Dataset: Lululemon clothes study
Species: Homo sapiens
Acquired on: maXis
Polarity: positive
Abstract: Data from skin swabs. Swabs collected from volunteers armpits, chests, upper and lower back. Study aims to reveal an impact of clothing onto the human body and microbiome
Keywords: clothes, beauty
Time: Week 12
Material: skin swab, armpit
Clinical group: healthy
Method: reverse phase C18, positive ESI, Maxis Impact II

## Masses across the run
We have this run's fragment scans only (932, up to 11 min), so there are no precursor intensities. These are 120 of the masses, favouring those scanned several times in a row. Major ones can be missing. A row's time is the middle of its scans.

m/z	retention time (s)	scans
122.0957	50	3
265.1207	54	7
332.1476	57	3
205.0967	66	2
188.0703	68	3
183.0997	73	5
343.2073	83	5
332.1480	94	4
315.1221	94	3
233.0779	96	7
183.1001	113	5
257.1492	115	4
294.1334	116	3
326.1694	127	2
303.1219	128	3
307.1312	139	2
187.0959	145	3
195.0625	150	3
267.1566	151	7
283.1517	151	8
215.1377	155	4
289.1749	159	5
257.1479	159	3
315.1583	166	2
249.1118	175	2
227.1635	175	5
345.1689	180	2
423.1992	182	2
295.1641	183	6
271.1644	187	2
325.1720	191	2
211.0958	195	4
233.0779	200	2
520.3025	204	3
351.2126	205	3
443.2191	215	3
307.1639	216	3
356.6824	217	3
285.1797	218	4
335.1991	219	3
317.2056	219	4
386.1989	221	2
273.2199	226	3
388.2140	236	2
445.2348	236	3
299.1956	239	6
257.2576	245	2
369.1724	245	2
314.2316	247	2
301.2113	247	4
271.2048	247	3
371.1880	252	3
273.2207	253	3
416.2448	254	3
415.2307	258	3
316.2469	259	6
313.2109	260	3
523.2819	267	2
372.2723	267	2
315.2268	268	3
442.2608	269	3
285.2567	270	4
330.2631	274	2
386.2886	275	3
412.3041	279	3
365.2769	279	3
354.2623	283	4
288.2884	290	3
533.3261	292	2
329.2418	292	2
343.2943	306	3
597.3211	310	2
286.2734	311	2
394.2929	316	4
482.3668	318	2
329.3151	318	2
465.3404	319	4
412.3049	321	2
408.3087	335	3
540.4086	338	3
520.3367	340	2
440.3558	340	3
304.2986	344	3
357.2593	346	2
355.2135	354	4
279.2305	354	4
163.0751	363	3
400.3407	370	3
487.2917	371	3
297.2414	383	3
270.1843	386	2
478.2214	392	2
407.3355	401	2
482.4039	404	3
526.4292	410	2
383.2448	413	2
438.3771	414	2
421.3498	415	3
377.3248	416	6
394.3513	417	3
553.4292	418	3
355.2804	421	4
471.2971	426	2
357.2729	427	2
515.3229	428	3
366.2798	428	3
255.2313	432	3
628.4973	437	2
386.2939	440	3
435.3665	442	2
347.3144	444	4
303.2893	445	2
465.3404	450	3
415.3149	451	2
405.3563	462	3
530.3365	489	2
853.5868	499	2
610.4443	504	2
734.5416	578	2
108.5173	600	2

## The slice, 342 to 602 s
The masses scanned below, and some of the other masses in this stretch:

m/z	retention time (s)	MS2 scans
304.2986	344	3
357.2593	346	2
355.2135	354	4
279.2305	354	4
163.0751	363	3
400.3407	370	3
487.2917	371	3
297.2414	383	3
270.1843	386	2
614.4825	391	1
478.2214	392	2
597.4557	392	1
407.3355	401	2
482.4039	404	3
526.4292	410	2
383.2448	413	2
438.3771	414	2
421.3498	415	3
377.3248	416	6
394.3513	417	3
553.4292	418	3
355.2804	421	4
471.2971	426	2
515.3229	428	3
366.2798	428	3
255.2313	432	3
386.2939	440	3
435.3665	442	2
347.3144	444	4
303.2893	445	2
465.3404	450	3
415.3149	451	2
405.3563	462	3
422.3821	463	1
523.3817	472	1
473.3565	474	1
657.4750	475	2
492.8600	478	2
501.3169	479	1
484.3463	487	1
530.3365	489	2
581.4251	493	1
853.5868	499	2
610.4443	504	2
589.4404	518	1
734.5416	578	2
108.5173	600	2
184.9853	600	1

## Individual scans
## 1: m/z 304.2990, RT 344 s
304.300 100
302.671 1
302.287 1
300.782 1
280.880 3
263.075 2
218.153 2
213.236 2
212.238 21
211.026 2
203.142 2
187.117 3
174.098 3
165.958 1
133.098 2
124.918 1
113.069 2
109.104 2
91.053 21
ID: Composition C21H38N+; not identified further. Likely class: Benzene and substituted derivatives.
Peaks: 304.300 precursor; 212.238 C14H30N+ (C7H8 lost); 91.053 C7H7+

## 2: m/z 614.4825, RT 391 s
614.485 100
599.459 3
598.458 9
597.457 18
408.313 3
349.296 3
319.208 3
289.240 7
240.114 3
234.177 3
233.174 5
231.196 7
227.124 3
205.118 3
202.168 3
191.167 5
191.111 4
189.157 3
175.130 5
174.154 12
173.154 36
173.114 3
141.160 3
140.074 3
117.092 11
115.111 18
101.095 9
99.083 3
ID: Composition C31H68NO10+; not identified further. Likely class: Organooxygen compounds.
Peaks: 614.485 precursor; 598.458 C30H64NO10+ (CH4 lost); 597.457 C31H65O10+ (NH3 lost); 349.296 C19H41O5+; 233.174 C12H25O4+; 231.196 C13H27O3+; 173.154 C10H21O2+; 117.092 C6H13O2+; 115.111 C7H15O+; 101.095 C6H13O+

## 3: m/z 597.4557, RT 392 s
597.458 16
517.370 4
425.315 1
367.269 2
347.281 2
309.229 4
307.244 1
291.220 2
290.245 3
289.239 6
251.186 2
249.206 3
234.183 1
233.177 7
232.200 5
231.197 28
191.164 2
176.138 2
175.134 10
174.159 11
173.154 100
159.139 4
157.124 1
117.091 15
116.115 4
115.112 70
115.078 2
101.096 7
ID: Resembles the [M+H]+ spectrum of PPG (9) (CC(O)COC(C)COC(C)COC(C)COC(C)COC(C)COC(C)COC(C)COC(C)CO, m/z 541.3946); the precursor differs by +C4H8. Ion C31H65O10+, neutral C31H64O10. The scaffold is a hypothesis.
Peaks: 597.458 precursor; 289.239 C16H33O4+; 233.177 C12H25O4+; 231.197 C13H27O3+; 175.134 C9H19O3+; 173.154 C10H21O2+; 117.091 C6H13O2+; 115.112 C7H15O+; 101.096 C6H13O+

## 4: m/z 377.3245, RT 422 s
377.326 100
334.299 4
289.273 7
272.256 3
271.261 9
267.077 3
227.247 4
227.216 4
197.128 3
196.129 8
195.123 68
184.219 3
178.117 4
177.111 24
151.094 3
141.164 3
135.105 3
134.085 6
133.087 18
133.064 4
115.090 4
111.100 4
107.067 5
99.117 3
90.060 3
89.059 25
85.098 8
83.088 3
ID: C21H45O5+; most likely C21H44O5 as [M+H]+. No structure assigned. Likely class: Organooxygen compounds.
Chance of each structure for C21H44O5 [M+H]+: 2-[2-[2-(2-tridecoxyethoxy)ethoxy]ethoxy]ethanol, CCCCCCCCCCCCCOCCOCCOCCOCCO, p=43%; 2-[2-[2-[2-(11-methyldodecoxy)ethoxy]ethoxy]ethoxy]ethanol, CC(C)CCCCCCCCCCOCCOCCOCCOCCO, p=5%; other, p=52%
Peaks: 377.326 precursor; 289.273 C17H37O3+ (C4H8O2 lost); 271.261 C17H35O2+ (C4H10O3 lost); 195.123 C8H19O5+ (C13H26 lost); 141.164 C10H21+; 99.117 C7H15+

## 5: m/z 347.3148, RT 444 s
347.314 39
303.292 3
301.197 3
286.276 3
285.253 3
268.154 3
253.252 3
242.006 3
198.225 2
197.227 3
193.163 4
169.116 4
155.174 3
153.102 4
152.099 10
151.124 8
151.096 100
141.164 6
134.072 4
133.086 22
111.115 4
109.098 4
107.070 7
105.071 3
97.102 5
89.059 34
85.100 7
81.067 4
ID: Composition C20H43O4+; not identified further. Likely class: Organooxygen compounds.
Peaks: 347.314 precursor; 151.096 C6H15O4+ (C14H28 lost); 141.164 C10H21+; 107.070 C4H11O3+; 97.102 C7H13+; 85.100 C6H13+

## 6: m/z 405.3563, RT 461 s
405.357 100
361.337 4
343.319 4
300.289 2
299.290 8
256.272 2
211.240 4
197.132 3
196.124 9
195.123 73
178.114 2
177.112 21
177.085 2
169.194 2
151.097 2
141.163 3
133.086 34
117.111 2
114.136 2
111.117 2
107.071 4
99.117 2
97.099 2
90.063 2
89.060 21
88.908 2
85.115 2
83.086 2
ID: [M+H]+ of C23H48O5; a weak lead is 2-[2-[2-(2-pentadecoxyethoxy)ethoxy]ethoxy]ethanol, CCCCCCCCCCCCCCCOCCOCCOCCOCCO or something close to it. Likely class: Organooxygen compounds.
Peaks: 405.357 precursor; 343.319 C21H43O3+ (C2H6O2 lost); 211.240 C15H31+ (C8H18O5 lost); 195.123 C8H19O5+; 107.071 C4H11O3+

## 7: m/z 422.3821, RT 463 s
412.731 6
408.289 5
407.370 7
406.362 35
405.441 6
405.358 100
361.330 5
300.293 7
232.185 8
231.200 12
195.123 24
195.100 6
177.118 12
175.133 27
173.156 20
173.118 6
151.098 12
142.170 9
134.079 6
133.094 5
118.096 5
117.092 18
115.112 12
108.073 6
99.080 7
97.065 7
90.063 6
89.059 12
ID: Elutes with scan 6, and together they fit one molecule, C23H48O5, as [M+H]+ there and [M+NH4]+ here. That would make the ion C23H52NO5+.
Chance of each structure for C23H48O5 [M+NH4]+: 2-[2-[2-(2-pentadecoxyethoxy)ethoxy]ethoxy]ethanol, CCCCCCCCCCCCCCCOCCOCCOCCOCCO, p=29%; other, p=71%
Peaks: 405.358 C23H49O5+ (NH3 lost); 361.330 C21H45O4+ (C2H7NO lost); 195.123 C8H19O5+; 175.133 C9H19O3+; 173.118 C9H17O3+; 151.098 C6H15O4+; 117.092 C6H13O2+; 115.112 C7H15O+; 99.080 C6H11O+; 97.065 C6H9O+

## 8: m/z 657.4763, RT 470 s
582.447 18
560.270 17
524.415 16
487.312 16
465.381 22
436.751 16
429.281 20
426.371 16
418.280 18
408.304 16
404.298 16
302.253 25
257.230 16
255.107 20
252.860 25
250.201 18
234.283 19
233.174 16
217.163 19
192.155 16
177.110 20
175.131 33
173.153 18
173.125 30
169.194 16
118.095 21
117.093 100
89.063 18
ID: Ion formula probably C33H69O12+. A better scan would help confirm this. Much of the strong signal is not assigned to this ion.

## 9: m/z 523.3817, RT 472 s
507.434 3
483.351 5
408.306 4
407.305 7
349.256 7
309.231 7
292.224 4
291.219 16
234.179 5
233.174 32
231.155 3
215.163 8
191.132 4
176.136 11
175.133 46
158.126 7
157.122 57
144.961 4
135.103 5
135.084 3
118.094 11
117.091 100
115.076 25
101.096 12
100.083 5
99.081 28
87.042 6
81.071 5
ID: C27H55O9+; most likely C27H54O9 as [M+H]+. No structure assigned. Likely class: Organooxygen compounds.
Peaks: 483.351 C24H51O9+ (C3H4 lost); 407.305 C21H43O7+ (C6H12O2 lost); 349.256 C18H37O6+ (C9H18O3 lost); 309.231 C15H33O6+; 291.219 C15H31O5+; 233.174 C12H25O4+; 215.163 C12H23O3+; 175.133 C9H19O3+; 157.122 C9H17O2+; 135.103 C6H15O3+; 117.091 C6H13O2+; 115.076 C6H11O2+; 101.096 C6H13O+; 99.081 C6H11O+; 81.071 C6H9+

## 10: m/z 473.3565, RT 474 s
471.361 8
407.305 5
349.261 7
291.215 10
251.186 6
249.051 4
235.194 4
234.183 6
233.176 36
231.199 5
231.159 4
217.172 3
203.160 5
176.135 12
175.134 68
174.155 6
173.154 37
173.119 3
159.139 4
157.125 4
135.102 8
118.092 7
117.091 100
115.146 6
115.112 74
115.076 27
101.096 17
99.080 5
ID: Tentative formulas, best first: C25H49N2O6+, score 0.13.

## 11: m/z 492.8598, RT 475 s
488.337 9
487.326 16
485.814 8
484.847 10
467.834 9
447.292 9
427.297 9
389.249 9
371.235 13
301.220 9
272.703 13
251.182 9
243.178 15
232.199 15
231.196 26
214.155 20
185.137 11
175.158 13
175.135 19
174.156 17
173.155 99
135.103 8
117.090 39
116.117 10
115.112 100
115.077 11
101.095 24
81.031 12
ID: Low-mass fragments fit 115.077 C6H11O2+.

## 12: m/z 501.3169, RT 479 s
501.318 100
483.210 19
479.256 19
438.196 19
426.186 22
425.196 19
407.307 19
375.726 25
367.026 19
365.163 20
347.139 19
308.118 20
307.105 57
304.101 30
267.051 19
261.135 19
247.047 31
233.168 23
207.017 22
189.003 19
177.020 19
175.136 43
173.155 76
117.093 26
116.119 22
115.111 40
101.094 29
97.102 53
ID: Low-mass fragments fit 116.119 C5H14N3+, 97.102 C7H13+.

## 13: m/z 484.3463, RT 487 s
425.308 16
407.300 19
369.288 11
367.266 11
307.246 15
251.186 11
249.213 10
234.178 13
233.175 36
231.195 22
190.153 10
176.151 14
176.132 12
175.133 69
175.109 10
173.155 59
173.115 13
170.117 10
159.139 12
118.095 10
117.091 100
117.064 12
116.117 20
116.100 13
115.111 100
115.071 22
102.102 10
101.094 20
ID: C23H50NO9+; most likely C23H46O9 as [M+NH4]+. No structure assigned. A better scan would help confirm this.
Peaks: 425.308 C21H45O8+ (C2H5NO lost); 407.300 C21H43O7+ (C2H7NO2 lost); 367.266 C18H39O7+ (C5H11NO2 lost); 307.246 C16H35O5+ (C7H15NO4 lost); 251.186 C12H27O5+; 233.175 C12H25O4+; 231.195 C13H27O3+; 175.133 C9H19O3+; 173.155 C10H21O2+; 170.117 C9H16NO2+; 159.139 C9H19O2+; 117.091 C6H13O2+; 115.111 C7H15O+

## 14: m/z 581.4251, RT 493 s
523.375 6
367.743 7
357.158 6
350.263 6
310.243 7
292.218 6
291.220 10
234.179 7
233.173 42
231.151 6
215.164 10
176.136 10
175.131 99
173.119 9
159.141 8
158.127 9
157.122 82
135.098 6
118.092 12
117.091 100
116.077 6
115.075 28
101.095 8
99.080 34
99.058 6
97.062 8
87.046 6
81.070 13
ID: C30H61O10+; most likely C30H60O10 as [M+H]+. No structure assigned.
Chance of each structure: PPG (10), CC(O)COC(C)COC(C)COC(C)COC(C)COC(C)COC(C)COC(C)COC(C)COC(C)CO as [M+H-H2O]+, p=8%; 1,5,9,13,17,21,25,29,33,37-decaoxacyclotetracontane, C1COCCCOCCCOCCCOCCCOCCCOCCCOCCCOCCCOCCCOC1 as [M+H]+, p=3%; other, p=89%
Peaks: 291.220 C15H31O5+; 233.173 C12H25O4+; 215.164 C12H23O3+; 175.131 C9H19O3+; 173.119 C9H17O3+; 157.122 C9H17O2+; 117.091 C6H13O2+; 115.075 C6H11O2+; 101.095 C6H13O+; 99.080 C6H11O+; 87.046 C4H7O2+; 81.070 C6H9+

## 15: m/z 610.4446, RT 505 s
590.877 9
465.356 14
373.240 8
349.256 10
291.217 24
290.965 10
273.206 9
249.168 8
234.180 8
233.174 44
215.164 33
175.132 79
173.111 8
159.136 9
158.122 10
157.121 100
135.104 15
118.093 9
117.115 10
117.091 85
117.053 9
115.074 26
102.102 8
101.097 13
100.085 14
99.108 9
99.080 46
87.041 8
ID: Low-mass fragments fit 117.115 C4H13N4+, 102.102 C4H12N3+.

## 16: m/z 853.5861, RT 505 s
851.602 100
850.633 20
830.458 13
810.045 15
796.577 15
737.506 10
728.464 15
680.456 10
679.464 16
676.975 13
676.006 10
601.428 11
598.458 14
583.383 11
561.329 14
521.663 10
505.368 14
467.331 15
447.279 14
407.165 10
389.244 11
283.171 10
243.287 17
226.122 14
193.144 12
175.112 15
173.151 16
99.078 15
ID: Ion formula probably C42H86NaO15+. Another ion of the same compound would help confirm this.

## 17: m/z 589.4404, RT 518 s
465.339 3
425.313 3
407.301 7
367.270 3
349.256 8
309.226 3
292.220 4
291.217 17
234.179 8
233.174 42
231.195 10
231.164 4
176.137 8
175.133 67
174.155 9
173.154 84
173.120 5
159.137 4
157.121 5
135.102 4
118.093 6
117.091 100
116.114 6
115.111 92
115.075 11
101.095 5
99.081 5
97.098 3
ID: Tentative formulas, best first: C31H61N2O8+, score 0.28.

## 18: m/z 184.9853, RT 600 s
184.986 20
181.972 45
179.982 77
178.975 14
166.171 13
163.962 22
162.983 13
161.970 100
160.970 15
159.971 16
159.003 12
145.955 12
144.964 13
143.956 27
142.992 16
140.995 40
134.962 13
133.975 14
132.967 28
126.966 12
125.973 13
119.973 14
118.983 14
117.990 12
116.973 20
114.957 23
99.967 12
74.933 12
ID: Likely inorganic or metal-containing ion. A better scan would help confirm this.

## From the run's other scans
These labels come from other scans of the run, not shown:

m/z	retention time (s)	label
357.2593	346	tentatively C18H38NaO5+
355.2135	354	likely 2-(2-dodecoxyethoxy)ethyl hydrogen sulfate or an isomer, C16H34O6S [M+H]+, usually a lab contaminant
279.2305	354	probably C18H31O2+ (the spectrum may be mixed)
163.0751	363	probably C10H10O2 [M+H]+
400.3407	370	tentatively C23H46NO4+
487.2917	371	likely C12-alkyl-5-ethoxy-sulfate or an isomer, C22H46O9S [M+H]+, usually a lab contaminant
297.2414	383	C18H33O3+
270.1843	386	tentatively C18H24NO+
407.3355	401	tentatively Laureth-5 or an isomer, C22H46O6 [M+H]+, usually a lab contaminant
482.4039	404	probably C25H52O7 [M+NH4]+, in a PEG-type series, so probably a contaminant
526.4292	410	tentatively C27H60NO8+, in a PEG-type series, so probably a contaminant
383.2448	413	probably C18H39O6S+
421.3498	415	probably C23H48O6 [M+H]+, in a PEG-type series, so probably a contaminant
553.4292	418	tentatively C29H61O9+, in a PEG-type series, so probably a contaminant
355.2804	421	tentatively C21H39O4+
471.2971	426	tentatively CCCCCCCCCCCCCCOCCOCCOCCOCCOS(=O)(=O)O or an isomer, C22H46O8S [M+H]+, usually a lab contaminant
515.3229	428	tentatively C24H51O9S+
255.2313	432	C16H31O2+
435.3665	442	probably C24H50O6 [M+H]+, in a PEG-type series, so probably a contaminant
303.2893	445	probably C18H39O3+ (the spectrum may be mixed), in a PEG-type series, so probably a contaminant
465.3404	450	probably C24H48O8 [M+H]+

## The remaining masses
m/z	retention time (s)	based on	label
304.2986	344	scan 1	C21H38N+
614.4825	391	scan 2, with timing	probably [M+NH4]+ of the molecule that gives 597.4557 (C31H64O10)
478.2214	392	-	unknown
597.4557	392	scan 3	probably C31H64O10 [M+H]+
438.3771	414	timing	probably [M+NH4]+ of the molecule that gives 421.3498 (C23H48O6), in a PEG-type series, so probably a contaminant
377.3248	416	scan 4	probably C21H44O5 [M+H]+, in a PEG-type series, so probably a contaminant
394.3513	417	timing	probably [M+NH4]+ of the molecule that gives 377.3248 (C21H44O5), in a PEG-type series, so probably a contaminant
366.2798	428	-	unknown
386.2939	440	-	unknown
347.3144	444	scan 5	C20H43O4+, in a PEG-type series, so probably a contaminant
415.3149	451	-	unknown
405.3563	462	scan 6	tentatively 2-[2-[2-(2-pentadecoxyethoxy)ethoxy]ethoxy]ethanol or an isomer, C23H48O5 [M+H]+, usually a lab contaminant
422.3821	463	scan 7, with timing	probably [M+NH4]+ of the molecule that gives 405.3563 (C23H48O5), usually a lab contaminant
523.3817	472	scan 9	probably C27H54O9 [M+H]+
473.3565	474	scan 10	unknown
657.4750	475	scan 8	tentatively C33H69O12+ (the spectrum may be mixed)
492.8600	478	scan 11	unknown
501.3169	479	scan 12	unknown
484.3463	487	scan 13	probably C23H46O9 [M+NH4]+
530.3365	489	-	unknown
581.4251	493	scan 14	probably C30H60O10 [M+H]+
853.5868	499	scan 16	tentatively C42H86NaO15+
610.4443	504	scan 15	unknown
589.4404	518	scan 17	unknown
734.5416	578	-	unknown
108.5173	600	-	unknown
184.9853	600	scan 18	probably an inorganic or metal-containing ion

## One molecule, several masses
- At 392 s, 2 masses probably come from one molecule, C31H64O10: 597.4557 [M+H]+ and 614.4825 [M+NH4]+.
- At 415 s, 2 masses probably come from one molecule, C23H48O6, in a PEG-type series, so probably a contaminant: 421.3498 [M+H]+ and 438.3771 [M+NH4]+.
- At 416 s, 2 masses probably come from one molecule, C21H44O5, in a PEG-type series, so probably a contaminant: 377.3248 [M+H]+ and 394.3513 [M+NH4]+.
- At 462 s, 2 masses probably come from one molecule, tentatively 2-[2-[2-(2-pentadecoxyethoxy)ethoxy]ethoxy]ethanol or an isomer (C23H48O5), usually a lab contaminant: 405.3563 [M+H]+ and 422.3821 [M+NH4]+.